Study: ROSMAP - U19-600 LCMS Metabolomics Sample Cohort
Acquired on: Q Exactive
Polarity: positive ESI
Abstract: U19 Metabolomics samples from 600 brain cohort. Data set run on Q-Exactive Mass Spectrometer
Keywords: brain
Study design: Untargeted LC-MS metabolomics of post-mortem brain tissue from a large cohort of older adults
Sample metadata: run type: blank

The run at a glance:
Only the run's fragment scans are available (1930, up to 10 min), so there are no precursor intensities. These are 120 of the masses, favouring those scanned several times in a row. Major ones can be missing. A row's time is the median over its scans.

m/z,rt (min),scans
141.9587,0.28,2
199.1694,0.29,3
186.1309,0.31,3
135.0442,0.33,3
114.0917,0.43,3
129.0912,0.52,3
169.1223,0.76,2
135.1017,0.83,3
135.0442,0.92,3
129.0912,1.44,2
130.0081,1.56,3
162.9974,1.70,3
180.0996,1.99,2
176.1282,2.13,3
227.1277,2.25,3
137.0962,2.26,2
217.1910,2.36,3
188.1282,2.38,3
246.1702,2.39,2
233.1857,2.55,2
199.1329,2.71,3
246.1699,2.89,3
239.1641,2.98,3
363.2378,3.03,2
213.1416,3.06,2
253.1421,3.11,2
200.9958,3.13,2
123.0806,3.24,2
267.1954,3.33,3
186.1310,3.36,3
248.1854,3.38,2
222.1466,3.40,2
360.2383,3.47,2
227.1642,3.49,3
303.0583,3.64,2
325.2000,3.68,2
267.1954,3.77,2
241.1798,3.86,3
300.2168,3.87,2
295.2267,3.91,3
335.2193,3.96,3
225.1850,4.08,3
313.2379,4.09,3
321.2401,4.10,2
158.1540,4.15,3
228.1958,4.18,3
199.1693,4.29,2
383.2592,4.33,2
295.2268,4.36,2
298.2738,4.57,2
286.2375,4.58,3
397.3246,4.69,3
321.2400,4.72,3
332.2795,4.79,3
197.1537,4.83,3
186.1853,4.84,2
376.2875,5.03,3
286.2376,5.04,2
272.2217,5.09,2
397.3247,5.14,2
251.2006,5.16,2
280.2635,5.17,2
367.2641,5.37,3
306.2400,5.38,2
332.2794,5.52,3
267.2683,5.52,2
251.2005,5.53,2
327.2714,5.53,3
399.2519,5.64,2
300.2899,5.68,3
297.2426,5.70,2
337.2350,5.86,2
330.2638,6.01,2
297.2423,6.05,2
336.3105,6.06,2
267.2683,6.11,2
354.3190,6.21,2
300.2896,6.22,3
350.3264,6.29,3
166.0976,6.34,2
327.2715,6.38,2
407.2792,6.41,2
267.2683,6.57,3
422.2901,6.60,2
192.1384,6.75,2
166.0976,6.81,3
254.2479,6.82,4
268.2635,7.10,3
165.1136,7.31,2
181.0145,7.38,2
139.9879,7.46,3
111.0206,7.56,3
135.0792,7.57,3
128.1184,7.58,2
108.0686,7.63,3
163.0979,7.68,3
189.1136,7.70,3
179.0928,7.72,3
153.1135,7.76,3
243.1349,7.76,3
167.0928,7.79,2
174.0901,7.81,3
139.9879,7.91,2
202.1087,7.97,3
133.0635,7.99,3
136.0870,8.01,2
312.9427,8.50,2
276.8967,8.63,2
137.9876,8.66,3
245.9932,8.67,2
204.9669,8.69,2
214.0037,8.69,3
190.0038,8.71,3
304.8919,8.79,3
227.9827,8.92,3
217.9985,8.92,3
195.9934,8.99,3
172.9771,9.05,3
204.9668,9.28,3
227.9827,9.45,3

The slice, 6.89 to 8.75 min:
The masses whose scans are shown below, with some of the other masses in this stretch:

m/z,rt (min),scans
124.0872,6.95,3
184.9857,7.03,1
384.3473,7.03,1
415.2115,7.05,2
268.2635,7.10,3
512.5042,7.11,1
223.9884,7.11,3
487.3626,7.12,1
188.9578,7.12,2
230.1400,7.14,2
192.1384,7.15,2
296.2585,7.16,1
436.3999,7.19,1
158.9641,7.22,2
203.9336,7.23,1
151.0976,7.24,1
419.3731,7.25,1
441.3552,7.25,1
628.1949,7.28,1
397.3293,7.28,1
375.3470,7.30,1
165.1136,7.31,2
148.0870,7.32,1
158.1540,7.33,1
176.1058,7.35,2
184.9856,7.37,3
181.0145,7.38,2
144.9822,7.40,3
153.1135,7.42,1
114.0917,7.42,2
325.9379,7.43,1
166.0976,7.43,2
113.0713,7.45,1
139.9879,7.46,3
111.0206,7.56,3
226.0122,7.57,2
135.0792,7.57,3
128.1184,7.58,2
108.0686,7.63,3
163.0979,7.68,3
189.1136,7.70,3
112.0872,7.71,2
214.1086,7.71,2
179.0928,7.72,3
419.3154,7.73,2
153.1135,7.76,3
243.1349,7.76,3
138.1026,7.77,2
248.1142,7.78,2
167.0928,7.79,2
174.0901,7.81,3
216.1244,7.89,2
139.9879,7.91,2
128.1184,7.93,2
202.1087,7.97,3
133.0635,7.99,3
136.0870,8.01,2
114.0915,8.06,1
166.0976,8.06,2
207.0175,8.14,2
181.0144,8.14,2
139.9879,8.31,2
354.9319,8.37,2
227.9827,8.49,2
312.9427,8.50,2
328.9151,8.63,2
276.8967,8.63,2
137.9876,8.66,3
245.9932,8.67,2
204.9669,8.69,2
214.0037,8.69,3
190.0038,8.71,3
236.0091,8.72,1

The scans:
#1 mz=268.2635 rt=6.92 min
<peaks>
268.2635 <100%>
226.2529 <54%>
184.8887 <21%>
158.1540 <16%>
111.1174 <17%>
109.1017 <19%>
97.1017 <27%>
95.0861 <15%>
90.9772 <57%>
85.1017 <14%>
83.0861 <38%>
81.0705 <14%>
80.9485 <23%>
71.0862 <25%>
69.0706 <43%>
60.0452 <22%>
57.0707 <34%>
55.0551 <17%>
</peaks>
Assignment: Ion formula C17H34NO+; adduct and structure open.
Peaks:
m/z 55.0551 C4H7+
m/z 57.0707 C4H9+
m/z 60.0452 C2H6NO+
m/z 69.0706 C5H9+
m/z 71.0862 C5H11+
m/z 81.0705 C6H9+
m/z 83.0861 C6H11+
m/z 85.1017 C6H13+
m/z 95.0861 C7H11+
m/z 97.1017 C7H13+
m/z 109.1017 C8H13+
m/z 111.1174 C8H15+
m/z 158.1540 C9H20NO+
m/z 226.2529 C15H32N+ (C2H2O lost)
m/z 268.2635 C17H34NO+ (precursor)

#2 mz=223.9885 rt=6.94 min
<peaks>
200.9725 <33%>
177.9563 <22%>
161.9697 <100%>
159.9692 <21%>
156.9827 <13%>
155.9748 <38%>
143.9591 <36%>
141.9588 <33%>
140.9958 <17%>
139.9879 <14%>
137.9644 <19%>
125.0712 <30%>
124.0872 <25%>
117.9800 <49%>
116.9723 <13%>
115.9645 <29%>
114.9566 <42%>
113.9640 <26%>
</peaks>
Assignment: Likely inorganic or metal-containing ion.

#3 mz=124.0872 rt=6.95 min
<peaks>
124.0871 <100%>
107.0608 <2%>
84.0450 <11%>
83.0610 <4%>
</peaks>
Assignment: Ion formula C6H10N3+; adduct and structure open.

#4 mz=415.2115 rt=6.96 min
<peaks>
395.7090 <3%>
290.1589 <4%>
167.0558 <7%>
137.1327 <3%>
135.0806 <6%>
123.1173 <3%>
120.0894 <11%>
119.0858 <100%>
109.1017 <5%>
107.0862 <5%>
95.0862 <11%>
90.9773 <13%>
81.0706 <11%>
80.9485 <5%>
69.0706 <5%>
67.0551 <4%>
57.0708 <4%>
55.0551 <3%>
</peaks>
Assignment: C24H31O6+; most likely C24H30O6 as [M+H]+. No structure assigned.
Peaks:
m/z 69.0706 C5H9+
m/z 81.0706 C6H9+
m/z 95.0862 C7H11+
m/z 107.0862 C8H11+
m/z 109.1017 C8H13+
m/z 119.0858 C9H11+
m/z 135.0806 C9H11O+
m/z 167.0558 C5H11O6+
Structure candidates for C24H30O6 [M+H]+, most likely first:
Austinoneol, C=C1C2(C)CC3=C(C)C4(C=CC(=O)OC4(C)C)CCC3(C)C1(C(=O)OC)C(=O)C2O 15%
Dimethyldibenzylidene sorbitol, Cc1ccc(C2OC3COC(c4ccc(C)c(C)c4)OC3C(C(O)CO)O2)cc1C 5%
CC(=O)Oc1ccc2c(c1OC(C)=O)CCC1C2CCC2(C)C(OC(C)=O)CCC12 4%
none of these 76%

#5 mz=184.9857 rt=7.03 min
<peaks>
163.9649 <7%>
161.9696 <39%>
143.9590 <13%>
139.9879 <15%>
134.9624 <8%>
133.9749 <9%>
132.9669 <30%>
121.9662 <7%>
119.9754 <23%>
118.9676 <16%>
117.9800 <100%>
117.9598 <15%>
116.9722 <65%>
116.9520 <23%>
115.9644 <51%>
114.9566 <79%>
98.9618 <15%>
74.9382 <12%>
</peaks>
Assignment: Likely inorganic or metal-containing ion.

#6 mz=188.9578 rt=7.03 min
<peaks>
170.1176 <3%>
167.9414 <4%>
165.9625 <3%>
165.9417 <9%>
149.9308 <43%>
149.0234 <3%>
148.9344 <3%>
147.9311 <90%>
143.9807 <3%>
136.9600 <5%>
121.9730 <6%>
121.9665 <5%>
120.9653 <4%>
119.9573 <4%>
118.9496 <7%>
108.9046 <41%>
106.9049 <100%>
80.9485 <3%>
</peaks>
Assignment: Likely inorganic or metal-containing ion.

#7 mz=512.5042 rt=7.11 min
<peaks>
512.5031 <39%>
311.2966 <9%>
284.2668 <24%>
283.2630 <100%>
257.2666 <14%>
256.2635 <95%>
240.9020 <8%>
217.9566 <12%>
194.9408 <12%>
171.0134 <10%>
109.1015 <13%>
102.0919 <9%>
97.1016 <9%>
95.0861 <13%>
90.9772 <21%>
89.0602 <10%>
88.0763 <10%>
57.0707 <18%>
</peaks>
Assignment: C32H66NO3+; most likely C32H65NO3 as [M+H]+. No structure assigned.

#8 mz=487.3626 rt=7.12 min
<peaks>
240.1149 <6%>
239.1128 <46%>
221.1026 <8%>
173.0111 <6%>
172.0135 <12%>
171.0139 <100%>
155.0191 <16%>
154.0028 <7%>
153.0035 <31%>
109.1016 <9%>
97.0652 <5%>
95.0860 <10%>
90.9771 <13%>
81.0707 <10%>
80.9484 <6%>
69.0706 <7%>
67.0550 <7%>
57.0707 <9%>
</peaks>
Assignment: Low-mass fragments fit 109.1016 C8H13+, 97.0652 C6H9O+, 95.0860 C7H11+. Formula: undetermined. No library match.

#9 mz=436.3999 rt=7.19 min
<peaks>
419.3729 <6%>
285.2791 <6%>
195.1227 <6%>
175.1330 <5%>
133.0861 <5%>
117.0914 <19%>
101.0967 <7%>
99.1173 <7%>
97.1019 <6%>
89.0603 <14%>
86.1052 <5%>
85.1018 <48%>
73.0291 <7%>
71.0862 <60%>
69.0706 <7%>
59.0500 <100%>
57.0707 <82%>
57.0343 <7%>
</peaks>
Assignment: [M+NH4]+ of C24H50O5; a weak lead is CCCCCCCCCCCCOCC(C)OCC(C)OCC(C)OCC(C)O or something close to it.
Peaks:
m/z 57.0343 C3H5O+
m/z 57.0707 C4H9+
m/z 59.0500 C3H7O+
m/z 69.0706 C5H9+
m/z 71.0862 C5H11+
m/z 73.0291 C3H5O2+
m/z 85.1018 C6H13+
m/z 97.1019 C7H13+
m/z 99.1173 C7H15+
m/z 101.0967 C6H13O+
m/z 117.0914 C6H13O2+
m/z 175.1330 C9H19O3+
m/z 195.1227 C8H19O5+

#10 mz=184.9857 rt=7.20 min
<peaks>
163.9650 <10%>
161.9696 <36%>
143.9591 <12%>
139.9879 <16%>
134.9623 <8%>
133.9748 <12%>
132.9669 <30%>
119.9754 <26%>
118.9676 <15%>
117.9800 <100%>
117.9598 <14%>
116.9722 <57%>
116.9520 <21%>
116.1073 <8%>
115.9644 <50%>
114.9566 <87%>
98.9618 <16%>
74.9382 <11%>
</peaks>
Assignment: Likely inorganic or metal-containing ion.

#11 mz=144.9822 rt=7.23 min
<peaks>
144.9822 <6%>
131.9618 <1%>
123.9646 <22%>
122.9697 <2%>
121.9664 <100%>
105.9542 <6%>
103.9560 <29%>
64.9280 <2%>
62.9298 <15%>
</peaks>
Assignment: Likely inorganic or metal-containing ion.

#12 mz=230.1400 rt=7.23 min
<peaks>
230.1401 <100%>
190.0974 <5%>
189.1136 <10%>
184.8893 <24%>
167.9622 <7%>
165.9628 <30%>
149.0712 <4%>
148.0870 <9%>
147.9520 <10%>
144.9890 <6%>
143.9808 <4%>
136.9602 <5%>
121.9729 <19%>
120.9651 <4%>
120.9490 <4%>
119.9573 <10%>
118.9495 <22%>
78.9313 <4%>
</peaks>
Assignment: Tentative composition C12H16N5+. A better scan would help confirm this. Much of the strong signal is not assigned to this ion.

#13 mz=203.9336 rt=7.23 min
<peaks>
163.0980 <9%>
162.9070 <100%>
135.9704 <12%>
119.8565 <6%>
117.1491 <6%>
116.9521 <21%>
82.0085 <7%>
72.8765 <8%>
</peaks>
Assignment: Likely inorganic or metal-containing ion.

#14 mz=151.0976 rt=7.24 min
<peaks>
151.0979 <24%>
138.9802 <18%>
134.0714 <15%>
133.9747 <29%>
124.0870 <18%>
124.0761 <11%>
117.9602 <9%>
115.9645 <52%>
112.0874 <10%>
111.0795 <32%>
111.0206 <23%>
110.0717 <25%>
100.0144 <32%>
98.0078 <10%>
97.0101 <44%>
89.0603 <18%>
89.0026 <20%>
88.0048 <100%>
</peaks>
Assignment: Ion formula C7H11N4+; adduct and structure open. A better scan would help confirm this. Much of the strong signal is not assigned to this ion.

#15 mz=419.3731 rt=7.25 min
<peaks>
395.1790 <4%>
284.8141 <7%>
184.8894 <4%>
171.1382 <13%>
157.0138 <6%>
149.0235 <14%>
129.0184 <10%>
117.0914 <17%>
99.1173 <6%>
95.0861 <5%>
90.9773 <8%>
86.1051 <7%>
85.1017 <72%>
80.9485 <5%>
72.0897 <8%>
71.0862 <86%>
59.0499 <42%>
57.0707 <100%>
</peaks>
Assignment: Appears at about the same time as scan 9, and together they fit one molecule, C24H50O5, as [M+NH4]+ there and [M+H]+ here. [M+H]+ of C24H50O5; a weak lead is CCCCCCCCCCCCOCC(C)OCC(C)OCC(C)OCC(C)O or something close to it. Class: Organooxygen compounds.
Peaks:
m/z 57.0707 C4H9+
m/z 59.0499 C3H7O+
m/z 71.0862 C5H11+
m/z 85.1017 C6H13+
m/z 95.0861 C7H11+
m/z 99.1173 C7H15+
m/z 117.0914 C6H13O2+
m/z 171.1382 C10H19O2+

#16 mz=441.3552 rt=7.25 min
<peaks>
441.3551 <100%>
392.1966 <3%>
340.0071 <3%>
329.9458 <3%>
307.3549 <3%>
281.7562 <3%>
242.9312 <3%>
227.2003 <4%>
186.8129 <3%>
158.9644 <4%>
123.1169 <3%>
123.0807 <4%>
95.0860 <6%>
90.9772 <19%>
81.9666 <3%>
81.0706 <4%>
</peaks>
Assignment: Elutes with scan 9, and the two masses fit one molecule, C24H50O5, as [M+NH4]+ there and [M+Na]+ here. That would make the ion C24H50NaO5+.

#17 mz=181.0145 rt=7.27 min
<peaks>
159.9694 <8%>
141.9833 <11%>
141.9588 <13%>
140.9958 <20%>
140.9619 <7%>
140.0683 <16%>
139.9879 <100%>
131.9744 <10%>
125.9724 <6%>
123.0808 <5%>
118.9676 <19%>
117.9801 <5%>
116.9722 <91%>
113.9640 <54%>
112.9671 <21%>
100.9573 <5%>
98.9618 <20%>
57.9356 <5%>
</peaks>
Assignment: Likely inorganic or metal-containing ion.

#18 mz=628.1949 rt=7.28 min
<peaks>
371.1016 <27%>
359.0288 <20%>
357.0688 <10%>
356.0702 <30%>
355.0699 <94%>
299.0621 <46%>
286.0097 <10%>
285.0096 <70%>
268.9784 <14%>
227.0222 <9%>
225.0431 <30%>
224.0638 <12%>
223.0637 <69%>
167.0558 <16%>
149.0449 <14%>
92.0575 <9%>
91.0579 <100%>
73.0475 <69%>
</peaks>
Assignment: Likely siloxane background ion.

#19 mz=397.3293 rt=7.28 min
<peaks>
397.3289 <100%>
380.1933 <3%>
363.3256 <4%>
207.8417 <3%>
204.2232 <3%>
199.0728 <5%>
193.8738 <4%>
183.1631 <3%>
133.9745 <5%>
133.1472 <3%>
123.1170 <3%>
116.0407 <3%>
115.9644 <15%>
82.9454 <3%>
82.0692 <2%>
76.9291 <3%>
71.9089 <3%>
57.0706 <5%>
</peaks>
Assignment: Ion formula C22H46NaO4+; adduct and structure open. Another ion of the same compound would help confirm this.

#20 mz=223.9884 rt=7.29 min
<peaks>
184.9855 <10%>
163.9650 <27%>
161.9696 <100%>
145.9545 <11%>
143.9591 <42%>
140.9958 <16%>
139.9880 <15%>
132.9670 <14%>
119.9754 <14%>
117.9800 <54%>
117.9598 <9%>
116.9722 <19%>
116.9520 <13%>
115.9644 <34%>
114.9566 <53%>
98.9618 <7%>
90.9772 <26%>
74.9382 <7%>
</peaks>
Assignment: Likely inorganic or metal-containing ion.

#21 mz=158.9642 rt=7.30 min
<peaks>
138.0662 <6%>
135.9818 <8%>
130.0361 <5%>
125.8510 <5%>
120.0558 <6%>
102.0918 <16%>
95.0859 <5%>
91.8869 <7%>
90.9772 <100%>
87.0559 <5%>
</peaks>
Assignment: Likely salt cluster ion.

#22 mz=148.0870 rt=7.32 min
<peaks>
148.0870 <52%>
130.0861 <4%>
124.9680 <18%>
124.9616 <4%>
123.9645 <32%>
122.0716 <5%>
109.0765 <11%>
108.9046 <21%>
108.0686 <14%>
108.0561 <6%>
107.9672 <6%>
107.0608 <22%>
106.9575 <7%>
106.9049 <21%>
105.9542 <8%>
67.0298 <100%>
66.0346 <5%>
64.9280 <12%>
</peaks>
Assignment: Tentative composition C8H10N3+.
Peaks:
m/z 66.0346 C4H4N+ (C4H6N2 lost)
m/z 67.0298 C3H3N2+ (C5H7N lost)
m/z 107.0608 C6H7N2+ (C2H3N lost)
m/z 108.0561 C5H6N3+ (C3H4 lost)
m/z 108.0686 C6H8N2+•
m/z 109.0765 C6H9N2+ (C2HN lost)
m/z 122.0716 C6H8N3+ (C2H2 lost)
m/z 148.0870 C8H10N3+ (precursor)
Structure candidates for C8H9N3 [M+H]+, most likely first:
5,7-dimethylimidazo[1,2-a]pyrimidine, Cc1cc(C)n2ccnc2n1 11%
none of these 89%

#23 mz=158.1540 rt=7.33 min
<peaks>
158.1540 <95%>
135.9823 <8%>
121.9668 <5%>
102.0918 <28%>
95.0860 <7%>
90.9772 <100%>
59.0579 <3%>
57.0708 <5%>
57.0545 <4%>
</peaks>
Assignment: C9H20NO+; most likely C9H19NO as [M+H]+. No structure assigned.

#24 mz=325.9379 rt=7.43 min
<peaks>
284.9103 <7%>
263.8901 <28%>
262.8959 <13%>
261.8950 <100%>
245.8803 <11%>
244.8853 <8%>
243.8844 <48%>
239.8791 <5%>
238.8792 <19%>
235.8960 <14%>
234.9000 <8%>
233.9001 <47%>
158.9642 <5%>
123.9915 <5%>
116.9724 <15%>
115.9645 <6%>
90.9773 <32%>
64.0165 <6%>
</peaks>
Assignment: Likely inorganic or metal-containing ion.

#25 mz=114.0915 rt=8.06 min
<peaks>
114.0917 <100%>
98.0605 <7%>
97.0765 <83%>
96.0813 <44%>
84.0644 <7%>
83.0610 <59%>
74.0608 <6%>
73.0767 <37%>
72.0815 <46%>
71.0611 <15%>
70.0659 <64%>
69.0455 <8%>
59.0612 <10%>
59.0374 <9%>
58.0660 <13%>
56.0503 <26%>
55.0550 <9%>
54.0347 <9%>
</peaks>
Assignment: C6H12NO+; most likely C6H11NO as [M+H]+. No structure assigned.
Peaks:
m/z 54.0347 C3H4N+ (C3H8O lost)
m/z 55.0550 C4H7+ (C2H5NO lost)
m/z 56.0503 C3H6N+ (C3H6O lost)
m/z 58.0660 C3H8N+ (C3H4O lost)
m/z 70.0659 C4H8N+ (C2H4O lost)
m/z 72.0815 C4H10N+ (C2H2O lost)
m/z 74.0608 C3H8NO+ (C3H4 lost)
m/z 96.0813 C6H10N+ (H2O lost)
m/z 98.0605 C5H8NO+ (CH4 lost)
m/z 114.0917 C6H12NO+ (precursor)
Structure candidates for C6H11NO [M+H]+, most likely first:
Caprolactam, OC1=NCCCCC1 40%
3-iminohexan-2-one, CCCC(=N)C(C)=O 4%
none of these 56%

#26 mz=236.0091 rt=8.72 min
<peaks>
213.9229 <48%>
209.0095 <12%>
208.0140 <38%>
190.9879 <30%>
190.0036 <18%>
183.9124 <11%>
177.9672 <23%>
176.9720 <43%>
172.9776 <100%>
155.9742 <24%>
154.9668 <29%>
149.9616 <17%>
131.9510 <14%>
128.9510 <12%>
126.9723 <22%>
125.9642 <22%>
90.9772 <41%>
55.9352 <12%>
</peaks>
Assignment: Likely inorganic or metal-containing ion.

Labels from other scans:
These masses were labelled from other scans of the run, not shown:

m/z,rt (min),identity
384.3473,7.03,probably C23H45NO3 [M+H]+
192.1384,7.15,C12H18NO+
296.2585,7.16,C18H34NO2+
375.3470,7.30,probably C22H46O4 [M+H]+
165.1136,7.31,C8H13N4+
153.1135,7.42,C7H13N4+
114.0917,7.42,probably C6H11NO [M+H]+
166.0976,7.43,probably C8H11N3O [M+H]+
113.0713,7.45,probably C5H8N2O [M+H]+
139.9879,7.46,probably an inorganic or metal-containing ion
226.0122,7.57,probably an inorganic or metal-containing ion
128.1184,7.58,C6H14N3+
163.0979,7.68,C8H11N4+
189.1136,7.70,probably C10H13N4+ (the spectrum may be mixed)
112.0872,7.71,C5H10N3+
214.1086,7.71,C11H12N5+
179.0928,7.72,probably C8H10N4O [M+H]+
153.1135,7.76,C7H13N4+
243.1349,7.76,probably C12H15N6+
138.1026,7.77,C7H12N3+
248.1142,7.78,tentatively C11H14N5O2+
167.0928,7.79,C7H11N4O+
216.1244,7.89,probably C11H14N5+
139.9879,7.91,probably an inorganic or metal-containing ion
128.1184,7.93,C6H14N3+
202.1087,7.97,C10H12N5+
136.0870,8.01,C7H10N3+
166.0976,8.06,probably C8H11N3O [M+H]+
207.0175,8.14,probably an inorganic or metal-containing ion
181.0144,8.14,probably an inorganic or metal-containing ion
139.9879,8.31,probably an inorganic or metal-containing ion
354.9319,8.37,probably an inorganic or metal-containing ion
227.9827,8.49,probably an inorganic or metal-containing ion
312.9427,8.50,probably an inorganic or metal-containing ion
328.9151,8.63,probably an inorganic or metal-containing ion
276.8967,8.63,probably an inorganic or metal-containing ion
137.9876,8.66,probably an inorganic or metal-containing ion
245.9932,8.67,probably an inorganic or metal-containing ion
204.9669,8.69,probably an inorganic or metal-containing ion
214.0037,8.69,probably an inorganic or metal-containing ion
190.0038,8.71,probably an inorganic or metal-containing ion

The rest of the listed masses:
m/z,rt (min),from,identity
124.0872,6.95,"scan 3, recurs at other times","probably C6H10N3+ (perhaps background, or a peak's tail)"
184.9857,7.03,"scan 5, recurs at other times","probably an inorganic or metal-containing ion (perhaps background, or a peak's tail)"
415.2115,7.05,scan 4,probably C24H30O6 [M+H]+
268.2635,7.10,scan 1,C17H34NO+
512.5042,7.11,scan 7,probably C32H65NO3 [M+H]+
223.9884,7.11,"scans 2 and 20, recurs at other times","probably an inorganic or metal-containing ion (perhaps background, or a peak's tail)"
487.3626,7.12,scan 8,unassigned
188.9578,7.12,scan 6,probably an inorganic or metal-containing ion
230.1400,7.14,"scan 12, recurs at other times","tentatively C12H16N5+ (the spectrum may be mixed) (perhaps background, or a peak's tail)"
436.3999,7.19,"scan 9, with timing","probably [M+NH4]+ of the molecule that gives 419.3731 (tentatively CCCCCCCCCCCCOCC(C)OCC(C)OCC(C)OCC(C)O or an isomer), usually a lab contaminant"
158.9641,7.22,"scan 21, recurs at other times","probably a salt cluster ion (perhaps background, or a peak's tail)"
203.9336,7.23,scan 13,probably an inorganic or metal-containing ion
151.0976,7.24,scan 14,probably C7H11N4+ (the spectrum may be mixed)
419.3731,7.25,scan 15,"tentatively CCCCCCCCCCCCOCC(C)OCC(C)OCC(C)OCC(C)O or an isomer, C24H50O5 [M+H]+, usually a lab contaminant"
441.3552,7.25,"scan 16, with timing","probably [M+Na]+ of the molecule that gives 419.3731 (tentatively CCCCCCCCCCCCOCC(C)OCC(C)OCC(C)OCC(C)O or an isomer), usually a lab contaminant"
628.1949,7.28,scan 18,probably a siloxane background ion
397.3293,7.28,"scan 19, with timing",probably [M+Na]+ of the molecule that gives 375.3470 (C22H46O4)
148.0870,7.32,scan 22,tentatively C8H10N3+
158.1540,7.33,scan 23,probably C9H19NO [M+H]+
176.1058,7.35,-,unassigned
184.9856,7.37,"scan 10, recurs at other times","probably an inorganic or metal-containing ion (perhaps background, or a peak's tail)"
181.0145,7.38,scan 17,probably an inorganic or metal-containing ion
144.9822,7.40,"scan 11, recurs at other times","probably an inorganic or metal-containing ion (perhaps background, or a peak's tail)"
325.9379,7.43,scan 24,probably an inorganic or metal-containing ion
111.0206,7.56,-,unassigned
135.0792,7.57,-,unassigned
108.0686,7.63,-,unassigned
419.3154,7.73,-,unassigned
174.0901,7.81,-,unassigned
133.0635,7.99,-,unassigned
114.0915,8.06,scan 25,probably C6H11NO [M+H]+
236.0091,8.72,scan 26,probably an inorganic or metal-containing ion

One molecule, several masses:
- At 7.25 min, 3 masses probably come from one molecule, tentatively CCCCCCCCCCCCOCC(C)OCC(C)OCC(C)OCC(C)O or an isomer (C24H50O5), usually a lab contaminant: 419.3731 [M+H]+, 441.3552 [M+Na]+ and 436.3999 [M+NH4]+.
- At 7.30 min, 2 masses probably come from one molecule, C22H46O4: 375.3470 [M+H]+ and 397.3293 [M+Na]+.